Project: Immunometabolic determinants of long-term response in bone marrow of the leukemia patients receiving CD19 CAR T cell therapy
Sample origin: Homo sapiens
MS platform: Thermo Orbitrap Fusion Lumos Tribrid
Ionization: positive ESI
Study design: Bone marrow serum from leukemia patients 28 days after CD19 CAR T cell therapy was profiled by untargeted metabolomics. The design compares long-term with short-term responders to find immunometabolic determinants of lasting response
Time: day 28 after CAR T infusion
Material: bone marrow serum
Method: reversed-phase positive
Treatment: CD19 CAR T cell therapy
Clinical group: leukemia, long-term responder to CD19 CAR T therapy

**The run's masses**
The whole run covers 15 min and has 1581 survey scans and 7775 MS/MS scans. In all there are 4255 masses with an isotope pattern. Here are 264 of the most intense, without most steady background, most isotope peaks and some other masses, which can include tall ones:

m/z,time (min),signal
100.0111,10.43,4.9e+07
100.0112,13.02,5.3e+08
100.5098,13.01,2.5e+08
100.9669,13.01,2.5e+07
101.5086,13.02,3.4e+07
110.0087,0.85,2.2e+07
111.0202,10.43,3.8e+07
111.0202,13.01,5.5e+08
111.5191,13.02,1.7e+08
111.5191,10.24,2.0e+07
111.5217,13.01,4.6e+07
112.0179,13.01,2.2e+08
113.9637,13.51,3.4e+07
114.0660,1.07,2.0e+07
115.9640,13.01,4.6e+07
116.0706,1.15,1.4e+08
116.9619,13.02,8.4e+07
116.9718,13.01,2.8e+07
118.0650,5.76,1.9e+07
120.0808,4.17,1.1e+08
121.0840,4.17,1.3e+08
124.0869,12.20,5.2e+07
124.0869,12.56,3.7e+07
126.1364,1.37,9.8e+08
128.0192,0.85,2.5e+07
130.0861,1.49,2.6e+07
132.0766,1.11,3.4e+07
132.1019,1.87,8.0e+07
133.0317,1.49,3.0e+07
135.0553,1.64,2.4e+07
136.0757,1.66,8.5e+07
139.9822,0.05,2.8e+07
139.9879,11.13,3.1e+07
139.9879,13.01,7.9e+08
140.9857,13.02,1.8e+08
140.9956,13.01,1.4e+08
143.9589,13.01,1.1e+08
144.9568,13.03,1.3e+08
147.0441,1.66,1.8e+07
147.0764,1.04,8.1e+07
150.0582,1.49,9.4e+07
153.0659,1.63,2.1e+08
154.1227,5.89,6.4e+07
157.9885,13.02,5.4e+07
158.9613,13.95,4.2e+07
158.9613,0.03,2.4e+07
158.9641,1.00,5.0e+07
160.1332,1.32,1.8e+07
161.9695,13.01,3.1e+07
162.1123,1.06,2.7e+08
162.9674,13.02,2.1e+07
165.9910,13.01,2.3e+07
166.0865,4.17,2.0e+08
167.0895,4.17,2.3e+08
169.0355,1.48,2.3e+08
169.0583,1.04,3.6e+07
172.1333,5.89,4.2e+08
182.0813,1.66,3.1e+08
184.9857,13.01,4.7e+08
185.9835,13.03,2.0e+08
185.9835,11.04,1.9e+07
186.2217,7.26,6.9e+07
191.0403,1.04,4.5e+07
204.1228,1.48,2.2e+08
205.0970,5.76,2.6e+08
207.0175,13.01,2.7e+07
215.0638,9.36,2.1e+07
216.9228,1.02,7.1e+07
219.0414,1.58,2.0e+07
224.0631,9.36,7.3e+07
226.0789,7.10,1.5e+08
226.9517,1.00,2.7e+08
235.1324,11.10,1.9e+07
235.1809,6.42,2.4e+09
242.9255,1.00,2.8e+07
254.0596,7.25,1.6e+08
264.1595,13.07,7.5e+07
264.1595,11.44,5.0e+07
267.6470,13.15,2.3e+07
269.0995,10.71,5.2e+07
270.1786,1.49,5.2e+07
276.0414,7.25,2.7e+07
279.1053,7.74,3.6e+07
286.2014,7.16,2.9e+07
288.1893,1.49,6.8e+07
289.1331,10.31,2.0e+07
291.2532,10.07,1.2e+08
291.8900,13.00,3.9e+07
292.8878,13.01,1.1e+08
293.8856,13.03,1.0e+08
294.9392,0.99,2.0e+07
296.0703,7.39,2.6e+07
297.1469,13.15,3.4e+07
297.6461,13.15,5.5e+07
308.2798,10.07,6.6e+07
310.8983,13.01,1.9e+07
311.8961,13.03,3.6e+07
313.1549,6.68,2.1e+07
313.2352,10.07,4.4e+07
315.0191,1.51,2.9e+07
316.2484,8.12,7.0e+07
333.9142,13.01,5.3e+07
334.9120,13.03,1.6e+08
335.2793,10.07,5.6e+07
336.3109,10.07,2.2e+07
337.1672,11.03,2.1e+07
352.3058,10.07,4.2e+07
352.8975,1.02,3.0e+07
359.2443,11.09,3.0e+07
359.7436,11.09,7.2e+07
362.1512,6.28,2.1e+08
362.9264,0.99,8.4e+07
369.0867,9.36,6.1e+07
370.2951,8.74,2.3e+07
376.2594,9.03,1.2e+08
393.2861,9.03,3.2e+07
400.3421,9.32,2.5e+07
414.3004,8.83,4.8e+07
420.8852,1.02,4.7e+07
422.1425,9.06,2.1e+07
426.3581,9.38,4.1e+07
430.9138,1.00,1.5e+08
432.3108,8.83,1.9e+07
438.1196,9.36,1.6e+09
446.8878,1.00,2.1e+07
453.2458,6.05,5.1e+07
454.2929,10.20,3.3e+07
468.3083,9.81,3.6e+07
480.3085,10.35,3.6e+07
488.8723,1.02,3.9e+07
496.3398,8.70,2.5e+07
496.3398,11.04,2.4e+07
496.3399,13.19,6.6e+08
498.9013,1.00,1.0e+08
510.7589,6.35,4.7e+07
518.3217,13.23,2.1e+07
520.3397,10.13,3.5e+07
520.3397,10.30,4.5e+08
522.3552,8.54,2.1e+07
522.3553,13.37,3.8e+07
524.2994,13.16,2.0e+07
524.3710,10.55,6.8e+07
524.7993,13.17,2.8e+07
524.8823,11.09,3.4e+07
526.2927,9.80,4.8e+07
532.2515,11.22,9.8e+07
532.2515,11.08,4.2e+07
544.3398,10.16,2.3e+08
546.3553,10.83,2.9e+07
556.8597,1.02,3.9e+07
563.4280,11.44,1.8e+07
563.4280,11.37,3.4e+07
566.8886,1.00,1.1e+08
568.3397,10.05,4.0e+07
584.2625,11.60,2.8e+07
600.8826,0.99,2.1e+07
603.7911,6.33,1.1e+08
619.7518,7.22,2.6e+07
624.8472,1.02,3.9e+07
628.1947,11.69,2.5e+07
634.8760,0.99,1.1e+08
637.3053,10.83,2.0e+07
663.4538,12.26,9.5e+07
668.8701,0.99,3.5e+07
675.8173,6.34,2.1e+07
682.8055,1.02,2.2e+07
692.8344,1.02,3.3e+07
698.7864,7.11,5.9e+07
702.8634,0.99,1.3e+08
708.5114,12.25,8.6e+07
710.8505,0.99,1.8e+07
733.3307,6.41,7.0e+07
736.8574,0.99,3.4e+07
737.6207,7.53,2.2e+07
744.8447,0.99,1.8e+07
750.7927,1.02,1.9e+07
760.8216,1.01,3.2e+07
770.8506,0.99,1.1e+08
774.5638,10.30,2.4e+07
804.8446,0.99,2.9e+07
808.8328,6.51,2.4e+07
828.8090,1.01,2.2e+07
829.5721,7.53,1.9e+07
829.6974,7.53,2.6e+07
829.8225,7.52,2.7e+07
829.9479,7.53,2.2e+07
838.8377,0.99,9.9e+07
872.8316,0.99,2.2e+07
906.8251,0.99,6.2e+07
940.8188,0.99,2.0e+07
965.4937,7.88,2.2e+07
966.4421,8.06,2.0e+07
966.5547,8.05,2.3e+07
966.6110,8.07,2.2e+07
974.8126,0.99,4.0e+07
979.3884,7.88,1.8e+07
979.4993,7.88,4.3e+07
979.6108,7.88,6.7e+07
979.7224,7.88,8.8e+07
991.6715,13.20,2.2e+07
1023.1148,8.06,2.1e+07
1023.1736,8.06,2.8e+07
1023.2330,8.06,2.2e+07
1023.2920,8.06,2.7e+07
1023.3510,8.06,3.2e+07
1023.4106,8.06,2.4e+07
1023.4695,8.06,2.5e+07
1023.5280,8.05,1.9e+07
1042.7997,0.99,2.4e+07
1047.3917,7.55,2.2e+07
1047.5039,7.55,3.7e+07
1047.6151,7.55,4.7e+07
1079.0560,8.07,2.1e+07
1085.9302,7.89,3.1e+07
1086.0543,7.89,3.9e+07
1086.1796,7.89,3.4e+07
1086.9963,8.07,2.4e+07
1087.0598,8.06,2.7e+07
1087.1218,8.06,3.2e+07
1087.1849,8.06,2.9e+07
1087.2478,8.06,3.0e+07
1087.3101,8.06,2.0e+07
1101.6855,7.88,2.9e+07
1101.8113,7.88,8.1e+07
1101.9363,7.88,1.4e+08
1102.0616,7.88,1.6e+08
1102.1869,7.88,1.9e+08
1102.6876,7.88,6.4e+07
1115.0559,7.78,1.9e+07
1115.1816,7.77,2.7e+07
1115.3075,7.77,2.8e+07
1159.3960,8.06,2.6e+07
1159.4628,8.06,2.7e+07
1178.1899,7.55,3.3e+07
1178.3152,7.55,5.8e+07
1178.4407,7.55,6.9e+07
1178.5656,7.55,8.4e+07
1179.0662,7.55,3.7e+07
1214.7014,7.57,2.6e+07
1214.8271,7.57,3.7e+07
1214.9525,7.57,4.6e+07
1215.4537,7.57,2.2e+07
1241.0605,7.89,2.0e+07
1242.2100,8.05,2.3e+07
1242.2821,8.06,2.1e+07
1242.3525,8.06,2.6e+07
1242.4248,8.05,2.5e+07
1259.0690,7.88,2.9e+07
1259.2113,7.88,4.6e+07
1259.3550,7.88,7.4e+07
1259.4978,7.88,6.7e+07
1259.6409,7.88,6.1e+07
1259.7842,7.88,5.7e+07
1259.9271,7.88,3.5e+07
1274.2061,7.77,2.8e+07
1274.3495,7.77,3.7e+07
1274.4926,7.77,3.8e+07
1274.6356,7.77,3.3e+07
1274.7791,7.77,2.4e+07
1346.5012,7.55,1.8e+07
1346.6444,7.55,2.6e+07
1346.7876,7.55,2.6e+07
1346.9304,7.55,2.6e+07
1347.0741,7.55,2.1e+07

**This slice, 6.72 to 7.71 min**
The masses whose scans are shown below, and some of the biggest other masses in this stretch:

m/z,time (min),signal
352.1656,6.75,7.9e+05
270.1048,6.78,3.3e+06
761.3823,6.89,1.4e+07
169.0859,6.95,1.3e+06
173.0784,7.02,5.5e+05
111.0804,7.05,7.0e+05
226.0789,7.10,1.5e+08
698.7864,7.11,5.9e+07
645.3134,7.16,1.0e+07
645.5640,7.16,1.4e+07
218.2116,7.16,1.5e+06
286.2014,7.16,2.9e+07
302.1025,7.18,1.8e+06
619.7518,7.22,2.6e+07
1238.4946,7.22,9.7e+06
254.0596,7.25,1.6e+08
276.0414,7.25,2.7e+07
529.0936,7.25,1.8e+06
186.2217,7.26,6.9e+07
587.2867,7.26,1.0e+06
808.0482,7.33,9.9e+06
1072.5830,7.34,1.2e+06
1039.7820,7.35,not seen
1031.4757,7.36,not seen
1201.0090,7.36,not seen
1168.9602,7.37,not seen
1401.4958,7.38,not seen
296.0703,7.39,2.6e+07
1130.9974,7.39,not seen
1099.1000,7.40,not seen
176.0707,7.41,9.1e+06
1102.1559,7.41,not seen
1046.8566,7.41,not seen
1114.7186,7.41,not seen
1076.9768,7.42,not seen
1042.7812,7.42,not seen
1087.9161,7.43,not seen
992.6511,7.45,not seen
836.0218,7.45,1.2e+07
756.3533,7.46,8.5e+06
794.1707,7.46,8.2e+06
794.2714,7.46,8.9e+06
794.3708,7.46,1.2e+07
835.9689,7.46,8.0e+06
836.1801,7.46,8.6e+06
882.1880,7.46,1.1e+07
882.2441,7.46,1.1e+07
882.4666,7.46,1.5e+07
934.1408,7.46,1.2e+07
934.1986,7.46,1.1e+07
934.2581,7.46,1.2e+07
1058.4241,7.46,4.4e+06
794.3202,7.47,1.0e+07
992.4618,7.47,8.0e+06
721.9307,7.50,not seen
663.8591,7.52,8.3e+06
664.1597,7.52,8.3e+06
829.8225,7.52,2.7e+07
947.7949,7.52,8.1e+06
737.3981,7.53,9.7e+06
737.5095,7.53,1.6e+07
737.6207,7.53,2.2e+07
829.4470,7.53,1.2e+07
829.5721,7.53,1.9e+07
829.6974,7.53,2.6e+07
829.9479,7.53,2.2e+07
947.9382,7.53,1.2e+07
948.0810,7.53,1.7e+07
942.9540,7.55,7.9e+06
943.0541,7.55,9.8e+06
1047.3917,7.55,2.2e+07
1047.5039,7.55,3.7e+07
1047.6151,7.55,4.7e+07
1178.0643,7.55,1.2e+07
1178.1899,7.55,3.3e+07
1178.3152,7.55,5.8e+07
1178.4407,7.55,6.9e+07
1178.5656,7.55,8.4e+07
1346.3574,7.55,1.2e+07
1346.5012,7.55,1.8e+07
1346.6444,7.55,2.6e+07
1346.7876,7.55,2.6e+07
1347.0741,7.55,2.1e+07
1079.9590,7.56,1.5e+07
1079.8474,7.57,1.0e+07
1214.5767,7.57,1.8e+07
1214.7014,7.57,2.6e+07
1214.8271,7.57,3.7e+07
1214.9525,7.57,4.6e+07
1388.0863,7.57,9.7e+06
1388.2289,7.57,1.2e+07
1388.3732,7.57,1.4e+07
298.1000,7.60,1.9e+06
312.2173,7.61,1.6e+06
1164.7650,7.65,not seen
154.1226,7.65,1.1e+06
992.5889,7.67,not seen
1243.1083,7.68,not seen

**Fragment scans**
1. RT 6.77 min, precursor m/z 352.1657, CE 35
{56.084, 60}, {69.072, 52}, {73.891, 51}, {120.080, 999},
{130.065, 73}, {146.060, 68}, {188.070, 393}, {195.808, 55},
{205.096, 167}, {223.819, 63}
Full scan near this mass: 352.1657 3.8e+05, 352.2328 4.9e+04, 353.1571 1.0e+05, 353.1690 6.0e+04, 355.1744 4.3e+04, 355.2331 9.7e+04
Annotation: Neutral formula C20H21N3O3 ([M+H]+); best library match H-phe-trp-oh, SMILES NC(Cc1ccccc1)C(=O)NC(Cc1c[nH]c2ccccc12)C(=O)O.
Annotated peaks: 120.080 C8H10N+ phenylalanine immonium | 130.065 C9H8N+ indolylmethyl (quinolinium) | 146.060 C9H8NO+ | 188.070 C11H10NO2+ (*C(Cc1c[nH]c2ccccc12)C(=O)O) | 205.096 C11H13N2O2+ (*NC(Cc1c[nH]c2ccccc12)C(=O)O)

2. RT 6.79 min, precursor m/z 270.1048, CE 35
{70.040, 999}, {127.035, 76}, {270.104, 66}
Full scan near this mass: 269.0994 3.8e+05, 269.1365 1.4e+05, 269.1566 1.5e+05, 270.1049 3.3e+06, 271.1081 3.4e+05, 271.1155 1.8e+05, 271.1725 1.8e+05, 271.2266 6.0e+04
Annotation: [M+H]+ of C12H13F2N3O2; best candidate, uncertain: CC(O)C(O)(Cn1cncn1)c1ccc(F)cc1F. (p = 0.66).
Possible structures for C12H13F2N3O2 [M+H]+ (probability): CC(O)C(O)(Cn1cncn1)c1ccc(F)cc1F, p=0.66 | something else, p=0.34
Annotated peaks: 127.035 C7H5F2+ | 270.104 C12H14F2N3O2+ (precursor)

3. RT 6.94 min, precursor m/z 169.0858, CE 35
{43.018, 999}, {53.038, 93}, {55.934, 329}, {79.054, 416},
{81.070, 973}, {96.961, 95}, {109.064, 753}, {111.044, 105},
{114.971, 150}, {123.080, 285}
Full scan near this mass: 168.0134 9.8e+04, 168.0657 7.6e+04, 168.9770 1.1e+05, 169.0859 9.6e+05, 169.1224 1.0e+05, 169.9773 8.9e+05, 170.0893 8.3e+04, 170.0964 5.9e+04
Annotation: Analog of 4-hydroxy-3,5,6-trimethyl-2H-pyran-2-one (Cc1oc(=O)c(C)c(O)c1C); mass difference +14.0157, +CH2. Likely C9H12O3, observed as [M+H]+. The scaffold is a hypothesis.
Annotated peaks: 43.018 C2H3O+ | 53.038 C4H5+ | 79.054 C6H7+ | 81.070 C6H9+ | 109.064 C7H9O+ | 123.080 C8H11O+

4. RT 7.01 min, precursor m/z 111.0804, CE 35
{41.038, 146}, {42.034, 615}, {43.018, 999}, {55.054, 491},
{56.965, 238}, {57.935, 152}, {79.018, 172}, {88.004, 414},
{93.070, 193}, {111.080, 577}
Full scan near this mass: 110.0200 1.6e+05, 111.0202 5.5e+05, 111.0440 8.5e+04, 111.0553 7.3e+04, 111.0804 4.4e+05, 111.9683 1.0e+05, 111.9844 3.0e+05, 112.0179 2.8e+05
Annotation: Ion formula C7H11O+; adduct and structure open. (p = 0.97).
Annotated peaks: 41.038 C3H5+ | 43.018 C2H3O+ | 55.054 C4H7+ | 93.070 C7H9+ | 111.080 C7H11O+ (precursor)

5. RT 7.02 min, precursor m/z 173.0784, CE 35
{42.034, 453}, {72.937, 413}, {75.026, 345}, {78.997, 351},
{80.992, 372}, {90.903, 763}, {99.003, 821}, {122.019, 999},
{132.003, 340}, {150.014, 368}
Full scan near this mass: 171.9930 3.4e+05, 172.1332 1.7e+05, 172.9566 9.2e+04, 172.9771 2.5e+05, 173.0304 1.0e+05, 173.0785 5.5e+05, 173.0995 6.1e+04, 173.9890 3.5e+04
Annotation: Ion formula C6H14NaO4+; adduct and structure open. This ion alone may not settle the call. Much of the strong signal is not assigned to this ion.

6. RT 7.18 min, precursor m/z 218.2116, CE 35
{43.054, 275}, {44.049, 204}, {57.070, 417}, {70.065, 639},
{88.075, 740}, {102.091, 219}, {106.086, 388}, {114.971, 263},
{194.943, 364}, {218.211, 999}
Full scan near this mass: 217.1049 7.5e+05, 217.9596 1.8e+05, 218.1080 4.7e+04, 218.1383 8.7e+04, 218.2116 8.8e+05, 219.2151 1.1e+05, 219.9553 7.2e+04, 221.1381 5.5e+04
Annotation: Ion formula C12H28NO2+; adduct and structure open. (p = 0.98).
Annotated peaks: 43.054 C3H7+ | 44.049 C2H6N+ | 57.070 C4H9+ | 70.065 C4H8N+ | 88.075 C4H10NO+ | 102.091 C5H12NO+ | 106.086 C4H12NO2+ | 218.211 C12H28NO2+ (precursor)

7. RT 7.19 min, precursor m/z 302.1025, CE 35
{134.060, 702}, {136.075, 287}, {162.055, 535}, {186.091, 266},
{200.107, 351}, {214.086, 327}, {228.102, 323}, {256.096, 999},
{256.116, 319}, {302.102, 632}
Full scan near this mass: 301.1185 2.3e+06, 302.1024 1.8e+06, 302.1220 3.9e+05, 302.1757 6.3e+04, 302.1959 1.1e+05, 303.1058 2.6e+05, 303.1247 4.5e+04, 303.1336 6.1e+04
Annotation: Ion formula C16H16NO5+; adduct and structure open. (p = 0.98).
Annotated peaks: 134.060 C8H8NO+ | 136.075 C8H10NO+ | 162.055 C9H8NO2+ | 186.091 C12H12NO+ | 200.107 C13H14NO+ | 214.086 C13H12NO2+ | 228.102 C14H14NO2+ | 256.096 C15H14NO3+ | 302.102 C16H16NO5+ (precursor)

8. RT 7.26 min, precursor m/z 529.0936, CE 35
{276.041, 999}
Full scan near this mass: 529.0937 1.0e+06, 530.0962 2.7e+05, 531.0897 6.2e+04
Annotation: Likely formula C10H11N3O3S ([2M+Na]+, ion C20H22N6NaO6S2+). (p = 0.92) Likely class: Benzene and substituted derivatives. This ion alone may not settle the call.

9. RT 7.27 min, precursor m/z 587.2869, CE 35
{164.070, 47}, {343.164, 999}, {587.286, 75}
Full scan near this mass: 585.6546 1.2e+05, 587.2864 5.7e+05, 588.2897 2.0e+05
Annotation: Likely formula C33H38N4O6 ([M+H]+, ion C33H39N4O6+). (p = 0.94). Likely class: Tetrapyrroles and derivatives.
Possible structures for C33H38N4O6 [M+H]+ (probability): C=CC1=C(C)C(Cc2[nH]c(C=C3N=C(CC4NC(=O)C(C)=C4C=C)C(C)=C3CCC(=O)O)c(CCC(=O)O)c2C)NC1=O (in silico), p=0.13 | something else, p=0.87
Annotated peaks: 164.070 C9H10NO2+ | 343.164 C19H23N2O4+ | 587.286 C33H39N4O6+ (precursor)

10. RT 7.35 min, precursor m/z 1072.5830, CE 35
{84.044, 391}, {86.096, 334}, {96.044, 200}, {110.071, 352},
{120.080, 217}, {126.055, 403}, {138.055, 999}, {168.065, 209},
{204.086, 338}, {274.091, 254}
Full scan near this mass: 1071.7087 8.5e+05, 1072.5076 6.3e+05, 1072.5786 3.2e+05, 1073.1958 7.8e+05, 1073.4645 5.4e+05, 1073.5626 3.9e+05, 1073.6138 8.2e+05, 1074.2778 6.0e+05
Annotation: Fragments with one fitting formula: 168.065 C8H10NO3+, 138.055 C7H8NO2+, 126.055 C6H8NO2+, 120.080 C8H10N+, 110.071 C5H8N3+, 96.044 C5H6NO+, 86.096 C5H12N+, 84.044 C4H6NO+. Often a marker: 120.080 (phenylalanine immonium), 110.071 (histidine immonium), 86.096 (leucine or isoleucine immonium); isomers are possible. The spectrum may be mixed.

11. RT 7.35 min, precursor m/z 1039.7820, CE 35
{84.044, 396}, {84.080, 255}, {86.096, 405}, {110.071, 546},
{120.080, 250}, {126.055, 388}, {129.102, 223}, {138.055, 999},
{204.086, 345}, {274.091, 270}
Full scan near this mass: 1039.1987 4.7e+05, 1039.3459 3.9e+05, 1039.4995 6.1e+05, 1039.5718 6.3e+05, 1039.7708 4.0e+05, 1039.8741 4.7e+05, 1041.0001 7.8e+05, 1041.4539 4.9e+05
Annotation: Fragments with one fitting formula: 138.055 C7H8NO2+, 129.102 C6H13N2O+, 126.055 C6H8NO2+, 120.080 C8H10N+, 110.071 C5H8N3+, 86.096 C5H12N+, 84.080 C5H10N+, 84.044 C4H6NO+. Often a marker: 120.080 (phenylalanine immonium), 110.071 (histidine immonium), 86.096 (leucine or isoleucine immonium); isomers are possible.

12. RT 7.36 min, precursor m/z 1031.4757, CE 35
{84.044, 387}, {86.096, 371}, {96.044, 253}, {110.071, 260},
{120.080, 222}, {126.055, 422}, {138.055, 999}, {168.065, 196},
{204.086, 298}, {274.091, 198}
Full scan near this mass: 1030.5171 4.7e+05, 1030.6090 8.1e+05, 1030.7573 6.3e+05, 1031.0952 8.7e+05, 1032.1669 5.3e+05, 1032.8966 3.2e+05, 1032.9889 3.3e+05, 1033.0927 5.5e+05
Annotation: Fragments with one fitting formula: 168.065 C8H10NO3+, 138.055 C7H8NO2+, 126.055 C6H8NO2+, 120.080 C8H10N+, 110.071 C5H8N3+, 96.044 C5H6NO+, 86.096 C5H12N+, 84.044 C4H6NO+. Often a marker: 120.080 (phenylalanine immonium), 110.071 (histidine immonium), 86.096 (leucine or isoleucine immonium); isomers are possible.

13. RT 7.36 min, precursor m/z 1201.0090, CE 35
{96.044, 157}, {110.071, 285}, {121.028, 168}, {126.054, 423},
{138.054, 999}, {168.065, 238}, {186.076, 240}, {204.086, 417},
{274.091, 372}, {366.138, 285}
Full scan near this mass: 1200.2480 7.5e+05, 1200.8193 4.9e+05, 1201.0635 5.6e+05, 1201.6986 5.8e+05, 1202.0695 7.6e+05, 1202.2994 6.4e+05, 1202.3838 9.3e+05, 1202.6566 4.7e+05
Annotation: Fragments with one fitting formula: 168.065 C8H10NO3+, 138.054 C7H8NO2+, 126.054 C6H8NO2+, 110.071 C5H8N3+, 96.044 C5H6NO+. Often a marker: 110.071 (histidine immonium); isomers are possible.

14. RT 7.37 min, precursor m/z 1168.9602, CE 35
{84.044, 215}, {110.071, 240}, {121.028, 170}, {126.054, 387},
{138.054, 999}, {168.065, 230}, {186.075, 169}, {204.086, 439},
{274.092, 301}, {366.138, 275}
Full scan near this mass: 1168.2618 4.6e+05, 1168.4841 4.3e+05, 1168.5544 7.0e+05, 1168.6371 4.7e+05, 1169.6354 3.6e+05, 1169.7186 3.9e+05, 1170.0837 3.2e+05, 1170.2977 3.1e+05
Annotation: Fragments with one fitting formula: 168.065 C8H10NO3+, 138.054 C7H8NO2+, 126.054 C6H8NO2+, 110.071 C5H8N3+, 84.044 C4H6NO+. Often a marker: 110.071 (histidine immonium), 84.044 (glutamate or glutamine fragment); isomers are possible.

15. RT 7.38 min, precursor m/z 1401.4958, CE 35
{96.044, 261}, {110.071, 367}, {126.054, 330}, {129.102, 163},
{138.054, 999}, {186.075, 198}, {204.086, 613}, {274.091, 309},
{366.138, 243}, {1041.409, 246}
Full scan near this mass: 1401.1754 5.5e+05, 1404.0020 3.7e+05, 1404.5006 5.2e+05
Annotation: Fragments with one fitting formula: 138.054 C7H8NO2+, 129.102 C6H13N2O+, 126.054 C6H8NO2+, 110.071 C5H8N3+, 96.044 C5H6NO+. Often a marker: 110.071 (histidine immonium); isomers are possible.

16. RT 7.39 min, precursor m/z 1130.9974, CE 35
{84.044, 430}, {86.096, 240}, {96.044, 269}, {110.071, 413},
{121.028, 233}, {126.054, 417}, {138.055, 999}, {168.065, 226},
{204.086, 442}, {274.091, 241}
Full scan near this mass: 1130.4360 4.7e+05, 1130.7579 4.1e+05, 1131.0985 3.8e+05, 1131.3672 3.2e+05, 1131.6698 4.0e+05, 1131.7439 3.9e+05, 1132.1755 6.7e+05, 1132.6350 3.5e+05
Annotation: Fragments with one fitting formula: 168.065 C8H10NO3+, 138.055 C7H8NO2+, 126.054 C6H8NO2+, 110.071 C5H8N3+, 96.044 C5H6NO+, 86.096 C5H12N+, 84.044 C4H6NO+. Often a marker: 110.071 (histidine immonium), 86.096 (leucine or isoleucine immonium), 84.044 (glutamate or glutamine fragment); isomers are possible.

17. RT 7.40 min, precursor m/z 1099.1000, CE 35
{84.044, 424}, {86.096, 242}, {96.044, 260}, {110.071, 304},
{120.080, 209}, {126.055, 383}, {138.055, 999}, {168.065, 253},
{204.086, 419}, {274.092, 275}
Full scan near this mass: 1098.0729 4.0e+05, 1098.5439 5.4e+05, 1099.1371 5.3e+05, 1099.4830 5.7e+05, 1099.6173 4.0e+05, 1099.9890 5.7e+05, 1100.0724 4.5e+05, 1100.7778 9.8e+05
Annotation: Fragments with one fitting formula: 168.065 C8H10NO3+, 138.055 C7H8NO2+, 126.055 C6H8NO2+, 120.080 C8H10N+, 110.071 C5H8N3+, 96.044 C5H6NO+, 86.096 C5H12N+, 84.044 C4H6NO+. Often a marker: 120.080 (phenylalanine immonium), 110.071 (histidine immonium), 86.096 (leucine or isoleucine immonium); isomers are possible.

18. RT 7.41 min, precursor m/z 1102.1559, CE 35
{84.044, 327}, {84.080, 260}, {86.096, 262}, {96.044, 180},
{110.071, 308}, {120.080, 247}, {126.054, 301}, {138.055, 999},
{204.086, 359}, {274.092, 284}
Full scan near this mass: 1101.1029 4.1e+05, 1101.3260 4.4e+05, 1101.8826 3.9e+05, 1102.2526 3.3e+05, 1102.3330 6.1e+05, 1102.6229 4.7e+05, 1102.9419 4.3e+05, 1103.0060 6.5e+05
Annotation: Fragments with one fitting formula: 138.055 C7H8NO2+, 126.054 C6H8NO2+, 120.080 C8H10N+, 110.071 C5H8N3+, 96.044 C5H6NO+, 86.096 C5H12N+, 84.080 C5H10N+, 84.044 C4H6NO+. Often a marker: 120.080 (phenylalanine immonium), 110.071 (histidine immonium), 86.096 (leucine or isoleucine immonium); isomers are possible.

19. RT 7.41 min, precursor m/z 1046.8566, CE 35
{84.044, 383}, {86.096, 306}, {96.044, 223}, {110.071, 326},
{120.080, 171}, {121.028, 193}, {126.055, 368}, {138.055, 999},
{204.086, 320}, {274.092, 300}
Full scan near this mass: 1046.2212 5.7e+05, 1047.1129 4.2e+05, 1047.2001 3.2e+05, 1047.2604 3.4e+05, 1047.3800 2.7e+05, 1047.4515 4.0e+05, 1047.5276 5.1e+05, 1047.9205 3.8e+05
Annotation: Fragments with one fitting formula: 138.055 C7H8NO2+, 126.055 C6H8NO2+, 120.080 C8H10N+, 110.071 C5H8N3+, 96.044 C5H6NO+, 86.096 C5H12N+, 84.044 C4H6NO+. Often a marker: 120.080 (phenylalanine immonium), 110.071 (histidine immonium), 86.096 (leucine or isoleucine immonium); isomers are possible.

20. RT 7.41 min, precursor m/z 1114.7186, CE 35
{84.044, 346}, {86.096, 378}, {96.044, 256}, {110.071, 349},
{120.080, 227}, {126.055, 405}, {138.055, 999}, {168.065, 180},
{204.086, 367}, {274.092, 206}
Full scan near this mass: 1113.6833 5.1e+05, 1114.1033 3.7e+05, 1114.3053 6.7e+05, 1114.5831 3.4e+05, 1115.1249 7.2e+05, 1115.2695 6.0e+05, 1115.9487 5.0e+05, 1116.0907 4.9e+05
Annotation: Fragments with one fitting formula: 168.065 C8H10NO3+, 138.055 C7H8NO2+, 126.055 C6H8NO2+, 120.080 C8H10N+, 110.071 C5H8N3+, 96.044 C5H6NO+, 86.096 C5H12N+, 84.044 C4H6NO+. Often a marker: 120.080 (phenylalanine immonium), 110.071 (histidine immonium), 86.096 (leucine or isoleucine immonium); isomers are possible.

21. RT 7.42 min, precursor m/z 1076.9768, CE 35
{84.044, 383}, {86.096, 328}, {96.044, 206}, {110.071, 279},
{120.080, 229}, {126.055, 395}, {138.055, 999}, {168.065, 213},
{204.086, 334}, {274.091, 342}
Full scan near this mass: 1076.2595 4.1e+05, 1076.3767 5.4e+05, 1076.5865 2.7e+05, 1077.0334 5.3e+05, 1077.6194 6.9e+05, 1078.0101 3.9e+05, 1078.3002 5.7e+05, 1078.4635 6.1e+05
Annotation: Fragments with one fitting formula: 168.065 C8H10NO3+, 138.055 C7H8NO2+, 126.055 C6H8NO2+, 120.080 C8H10N+, 110.071 C5H8N3+, 96.044 C5H6NO+, 86.096 C5H12N+, 84.044 C4H6NO+. Often a marker: 120.080 (phenylalanine immonium), 110.071 (histidine immonium), 86.096 (leucine or isoleucine immonium); isomers are possible.

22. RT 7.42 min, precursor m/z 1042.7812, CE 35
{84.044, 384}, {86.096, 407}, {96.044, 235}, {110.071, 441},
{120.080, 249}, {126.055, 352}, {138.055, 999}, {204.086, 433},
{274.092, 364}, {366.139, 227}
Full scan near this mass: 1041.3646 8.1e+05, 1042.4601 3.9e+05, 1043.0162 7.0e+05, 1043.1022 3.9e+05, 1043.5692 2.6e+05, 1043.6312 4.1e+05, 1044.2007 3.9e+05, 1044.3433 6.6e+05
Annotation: Fragments with one fitting formula: 138.055 C7H8NO2+, 126.055 C6H8NO2+, 120.080 C8H10N+, 110.071 C5H8N3+, 96.044 C5H6NO+, 86.096 C5H12N+, 84.044 C4H6NO+. Often a marker: 120.080 (phenylalanine immonium), 110.071 (histidine immonium), 86.096 (leucine or isoleucine immonium); isomers are possible.

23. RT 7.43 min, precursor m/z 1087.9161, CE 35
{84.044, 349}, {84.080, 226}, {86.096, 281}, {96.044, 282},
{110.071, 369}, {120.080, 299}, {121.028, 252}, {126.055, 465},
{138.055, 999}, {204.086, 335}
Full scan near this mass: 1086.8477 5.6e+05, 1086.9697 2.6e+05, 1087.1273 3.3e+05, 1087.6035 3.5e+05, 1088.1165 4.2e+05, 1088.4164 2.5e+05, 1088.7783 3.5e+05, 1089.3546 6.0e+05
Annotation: Fragments with one fitting formula: 138.055 C7H8NO2+, 126.055 C6H8NO2+, 120.080 C8H10N+, 110.071 C5H8N3+, 96.044 C5H6NO+, 86.096 C5H12N+, 84.080 C5H10N+, 84.044 C4H6NO+. Often a marker: 120.080 (phenylalanine immonium), 110.071 (histidine immonium), 86.096 (leucine or isoleucine immonium); isomers are possible.

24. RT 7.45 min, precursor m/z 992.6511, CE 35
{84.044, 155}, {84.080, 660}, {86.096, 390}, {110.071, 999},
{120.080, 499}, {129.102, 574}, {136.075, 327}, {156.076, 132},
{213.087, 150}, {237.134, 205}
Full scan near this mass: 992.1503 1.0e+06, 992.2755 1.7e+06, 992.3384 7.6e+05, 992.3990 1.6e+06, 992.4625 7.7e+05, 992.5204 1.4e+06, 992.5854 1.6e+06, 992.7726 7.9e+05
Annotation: Fragments with one fitting formula: 156.076 C6H10N3O2+, 136.075 C8H10NO+, 129.102 C6H13N2O+, 120.080 C8H10N+, 110.071 C5H8N3+, 86.096 C5H12N+, 84.080 C5H10N+, 84.044 C4H6NO+. Often a marker: 136.075 (tyrosine immonium), 120.080 (phenylalanine immonium), 110.071 (histidine immonium); isomers are possible.

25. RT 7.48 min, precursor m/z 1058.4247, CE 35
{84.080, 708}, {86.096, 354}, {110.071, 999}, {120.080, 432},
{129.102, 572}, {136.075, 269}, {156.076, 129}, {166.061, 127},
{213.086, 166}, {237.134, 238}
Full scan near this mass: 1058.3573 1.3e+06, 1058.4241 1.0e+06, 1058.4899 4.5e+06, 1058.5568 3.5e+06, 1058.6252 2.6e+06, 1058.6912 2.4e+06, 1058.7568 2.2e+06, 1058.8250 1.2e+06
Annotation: Fragments with one fitting formula: 156.076 C6H10N3O2+, 136.075 C8H10NO+, 129.102 C6H13N2O+, 120.080 C8H10N+, 110.071 C5H8N3+, 86.096 C5H12N+, 84.080 C5H10N+. Often a marker: 136.075 (tyrosine immonium), 120.080 (phenylalanine immonium), 110.071 (histidine immonium); isomers are possible. The spectrum may be mixed.

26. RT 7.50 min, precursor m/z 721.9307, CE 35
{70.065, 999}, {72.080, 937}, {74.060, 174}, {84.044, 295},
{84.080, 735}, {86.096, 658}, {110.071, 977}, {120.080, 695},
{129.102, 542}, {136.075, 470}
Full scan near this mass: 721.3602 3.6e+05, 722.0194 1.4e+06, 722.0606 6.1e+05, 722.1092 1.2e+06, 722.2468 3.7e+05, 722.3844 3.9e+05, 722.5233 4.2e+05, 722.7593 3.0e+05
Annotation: Fragments with one fitting formula: 136.075 C8H10NO+, 129.102 C6H13N2O+, 120.080 C8H10N+, 110.071 C5H8N3+, 86.096 C5H12N+, 84.080 C5H10N+, 84.044 C4H6NO+, 74.060 C3H8NO+, 72.080 C4H10N+, 70.065 C4H8N+. Often a marker: 136.075 (tyrosine immonium), 120.080 (phenylalanine immonium), 110.071 (histidine immonium); isomers are possible.

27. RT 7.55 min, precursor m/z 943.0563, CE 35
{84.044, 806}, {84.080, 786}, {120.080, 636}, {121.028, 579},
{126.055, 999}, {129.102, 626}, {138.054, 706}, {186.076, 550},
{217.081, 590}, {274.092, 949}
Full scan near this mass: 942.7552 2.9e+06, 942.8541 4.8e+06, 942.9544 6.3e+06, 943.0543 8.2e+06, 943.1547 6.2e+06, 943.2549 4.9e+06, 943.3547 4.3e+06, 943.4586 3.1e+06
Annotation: Fragments with one fitting formula: 138.054 C7H8NO2+, 129.102 C6H13N2O+, 126.055 C6H8NO2+, 120.080 C8H10N+, 84.080 C5H10N+, 84.044 C4H6NO+. Often a marker: 120.080 (phenylalanine immonium), 84.080 (lysine or pipecolate immonium), 84.044 (glutamate or glutamine fragment); isomers are possible. The spectrum may be mixed.

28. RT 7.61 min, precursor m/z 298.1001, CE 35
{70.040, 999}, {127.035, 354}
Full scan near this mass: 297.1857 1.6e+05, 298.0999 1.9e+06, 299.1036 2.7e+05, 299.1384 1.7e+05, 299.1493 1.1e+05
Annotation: Tentatively CC(C(=O)O)C(O)(Cn1cncn1)c1ccc(F)cc1F or a related isomer (C13H13F2N3O3, [M+H]+). (p = 0.51).
Possible structures for C13H13F2N3O3 [M+H]+ (probability): CC(C(=O)O)C(O)(Cn1cncn1)c1ccc(F)cc1F, p=0.40 | CC(C(=O)O)C(O)(Cn1cncn1)c1cc(F)ccc1F (in silico), p=0.06 | something else, p=0.54
Annotated peaks: 127.035 C7H5F2+

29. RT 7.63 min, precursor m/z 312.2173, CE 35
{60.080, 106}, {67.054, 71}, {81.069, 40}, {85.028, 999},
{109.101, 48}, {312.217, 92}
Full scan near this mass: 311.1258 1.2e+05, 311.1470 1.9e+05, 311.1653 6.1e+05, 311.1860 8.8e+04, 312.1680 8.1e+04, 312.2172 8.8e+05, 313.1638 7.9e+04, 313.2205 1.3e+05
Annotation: Ion formula C17H30NO4+; adduct and structure open. (p = 1.00). Likely class: Fatty Acyls.
Annotated peaks: 60.080 C3H10N+ | 67.054 C5H7+ | 81.069 C6H9+ | 85.028 C4H5O2+ | 109.101 C8H13+ | 312.217 C17H30NO4+ (precursor)

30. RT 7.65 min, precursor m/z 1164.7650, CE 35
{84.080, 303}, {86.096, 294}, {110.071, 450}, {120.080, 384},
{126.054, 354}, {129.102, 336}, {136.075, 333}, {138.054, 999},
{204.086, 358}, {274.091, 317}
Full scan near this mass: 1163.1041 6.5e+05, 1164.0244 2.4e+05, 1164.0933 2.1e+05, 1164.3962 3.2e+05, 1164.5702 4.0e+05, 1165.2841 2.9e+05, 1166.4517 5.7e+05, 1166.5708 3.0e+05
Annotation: Fragments with one fitting formula: 138.054 C7H8NO2+, 136.075 C8H10NO+, 129.102 C6H13N2O+, 126.054 C6H8NO2+, 120.080 C8H10N+, 110.071 C5H8N3+, 86.096 C5H12N+, 84.080 C5H10N+. Often a marker: 136.075 (tyrosine immonium), 120.080 (phenylalanine immonium), 110.071 (histidine immonium); isomers are possible.

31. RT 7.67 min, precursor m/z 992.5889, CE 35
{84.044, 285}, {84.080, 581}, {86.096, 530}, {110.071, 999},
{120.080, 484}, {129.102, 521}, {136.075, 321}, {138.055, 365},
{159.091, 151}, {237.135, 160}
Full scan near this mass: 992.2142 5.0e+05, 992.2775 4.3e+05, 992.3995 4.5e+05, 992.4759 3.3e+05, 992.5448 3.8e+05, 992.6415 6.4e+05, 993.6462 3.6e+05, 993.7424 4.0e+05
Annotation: Fragments with one fitting formula: 159.091 C10H11N2+, 138.055 C7H8NO2+, 136.075 C8H10NO+, 129.102 C6H13N2O+, 120.080 C8H10N+, 110.071 C5H8N3+, 86.096 C5H12N+, 84.080 C5H10N+, 84.044 C4H6NO+. Often a marker: 159.091 (tryptophan immonium), 136.075 (tyrosine immonium), 120.080 (phenylalanine immonium); isomers are possible.

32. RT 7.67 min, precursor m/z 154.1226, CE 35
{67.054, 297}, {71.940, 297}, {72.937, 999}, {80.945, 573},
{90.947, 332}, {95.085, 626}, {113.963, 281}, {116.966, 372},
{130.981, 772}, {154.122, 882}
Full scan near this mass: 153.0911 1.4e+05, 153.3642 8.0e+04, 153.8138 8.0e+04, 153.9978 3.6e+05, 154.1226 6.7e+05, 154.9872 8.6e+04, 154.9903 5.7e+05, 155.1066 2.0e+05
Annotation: Tentative composition C9H16NO+. Much of the strong signal is not assigned to this ion.

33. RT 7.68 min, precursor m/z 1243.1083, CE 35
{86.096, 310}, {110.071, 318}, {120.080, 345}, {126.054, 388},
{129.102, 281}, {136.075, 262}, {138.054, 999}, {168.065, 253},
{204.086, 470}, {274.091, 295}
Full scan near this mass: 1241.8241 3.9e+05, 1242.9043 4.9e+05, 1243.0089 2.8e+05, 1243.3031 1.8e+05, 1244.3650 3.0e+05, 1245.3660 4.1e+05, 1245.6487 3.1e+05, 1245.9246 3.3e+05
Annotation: Fragments with one fitting formula: 168.065 C8H10NO3+, 138.054 C7H8NO2+, 136.075 C8H10NO+, 129.102 C6H13N2O+, 126.054 C6H8NO2+, 120.080 C8H10N+, 110.071 C5H8N3+, 86.096 C5H12N+. Often a marker: 136.075 (tyrosine immonium), 120.080 (phenylalanine immonium), 110.071 (histidine immonium); isomers are possible.

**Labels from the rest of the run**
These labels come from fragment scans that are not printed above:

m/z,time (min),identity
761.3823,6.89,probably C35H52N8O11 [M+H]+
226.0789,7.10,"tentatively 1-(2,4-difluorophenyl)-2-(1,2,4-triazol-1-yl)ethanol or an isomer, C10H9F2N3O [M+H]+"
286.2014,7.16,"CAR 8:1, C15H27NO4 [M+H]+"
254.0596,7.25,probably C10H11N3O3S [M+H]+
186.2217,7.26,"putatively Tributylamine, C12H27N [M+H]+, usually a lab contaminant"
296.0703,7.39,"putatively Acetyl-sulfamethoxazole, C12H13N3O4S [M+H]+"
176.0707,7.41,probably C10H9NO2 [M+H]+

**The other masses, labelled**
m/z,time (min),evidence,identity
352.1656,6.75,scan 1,"putatively H-phe-trp-oh, C20H21N3O3 [M+H]+"
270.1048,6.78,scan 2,"tentatively CC(O)C(O)(Cn1cncn1)c1ccc(F)cc1F, C12H13F2N3O2 [M+H]+"
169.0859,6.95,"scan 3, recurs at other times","probably C9H12O3 [M+H]+ (perhaps background, or a peak's tail)"
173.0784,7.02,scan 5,probably C6H14NaO4+ (the spectrum may be mixed)
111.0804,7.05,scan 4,C7H11O+
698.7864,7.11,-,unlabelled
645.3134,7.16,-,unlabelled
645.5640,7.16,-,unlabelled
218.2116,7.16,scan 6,C12H28NO2+
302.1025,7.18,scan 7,C16H16NO5+
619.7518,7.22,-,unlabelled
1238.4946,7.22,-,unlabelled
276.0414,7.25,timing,probably [M+Na]+ of the molecule that gives 254.0596 (C10H11N3O3S)
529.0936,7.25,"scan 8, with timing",probably [2M+Na]+ of the molecule that gives 254.0596 (C10H11N3O3S)
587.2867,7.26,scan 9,probably C33H38N4O6 [M+H]+
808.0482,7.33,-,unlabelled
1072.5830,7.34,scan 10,unlabelled
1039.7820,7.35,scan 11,unlabelled
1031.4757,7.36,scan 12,unlabelled
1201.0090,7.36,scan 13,unlabelled
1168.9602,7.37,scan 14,unlabelled
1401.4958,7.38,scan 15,unlabelled
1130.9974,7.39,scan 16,unlabelled
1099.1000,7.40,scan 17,unlabelled
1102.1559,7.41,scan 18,unlabelled
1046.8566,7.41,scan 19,unlabelled
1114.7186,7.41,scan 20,unlabelled
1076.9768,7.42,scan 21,unlabelled
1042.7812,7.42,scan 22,unlabelled
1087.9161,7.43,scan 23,unlabelled
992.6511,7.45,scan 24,unlabelled
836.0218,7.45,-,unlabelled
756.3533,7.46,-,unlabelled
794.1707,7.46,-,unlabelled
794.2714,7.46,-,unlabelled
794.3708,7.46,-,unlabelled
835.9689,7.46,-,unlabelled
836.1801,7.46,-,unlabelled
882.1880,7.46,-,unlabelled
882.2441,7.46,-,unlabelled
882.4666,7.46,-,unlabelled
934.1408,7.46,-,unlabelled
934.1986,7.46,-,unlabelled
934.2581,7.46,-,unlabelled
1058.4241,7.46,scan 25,unlabelled
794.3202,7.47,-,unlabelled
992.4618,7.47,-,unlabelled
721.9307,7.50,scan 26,unlabelled
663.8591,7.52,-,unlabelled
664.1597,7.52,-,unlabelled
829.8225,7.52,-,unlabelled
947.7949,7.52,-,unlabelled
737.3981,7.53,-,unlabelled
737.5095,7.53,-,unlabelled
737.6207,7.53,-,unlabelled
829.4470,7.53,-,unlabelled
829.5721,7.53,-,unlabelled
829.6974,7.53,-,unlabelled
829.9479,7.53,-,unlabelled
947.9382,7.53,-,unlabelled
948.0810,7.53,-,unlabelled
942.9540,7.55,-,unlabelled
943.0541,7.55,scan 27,unlabelled
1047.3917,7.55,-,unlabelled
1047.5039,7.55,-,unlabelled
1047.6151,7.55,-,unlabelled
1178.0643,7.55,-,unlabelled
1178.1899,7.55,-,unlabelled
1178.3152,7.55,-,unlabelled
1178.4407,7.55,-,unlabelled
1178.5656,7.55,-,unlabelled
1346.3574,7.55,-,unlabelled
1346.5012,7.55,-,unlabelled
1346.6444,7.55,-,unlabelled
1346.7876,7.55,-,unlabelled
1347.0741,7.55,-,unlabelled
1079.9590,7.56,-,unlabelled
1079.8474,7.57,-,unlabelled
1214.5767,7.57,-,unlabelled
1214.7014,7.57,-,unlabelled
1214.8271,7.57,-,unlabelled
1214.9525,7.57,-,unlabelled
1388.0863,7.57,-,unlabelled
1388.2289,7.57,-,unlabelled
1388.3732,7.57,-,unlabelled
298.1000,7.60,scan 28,"tentatively CC(C(=O)O)C(O)(Cn1cncn1)c1ccc(F)cc1F or an isomer, C13H13F2N3O3 [M+H]+"
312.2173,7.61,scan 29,C17H30NO4+
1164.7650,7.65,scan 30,unlabelled
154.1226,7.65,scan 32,tentatively C9H16NO+ (the spectrum may be mixed)
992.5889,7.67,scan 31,unlabelled
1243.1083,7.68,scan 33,unlabelled

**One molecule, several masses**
- At 7.25 min, 3 masses probably come from one molecule, C10H11N3O3S: 254.0596 [M+H]+, 276.0414 [M+Na]+ and 529.0936 [2M+Na]+.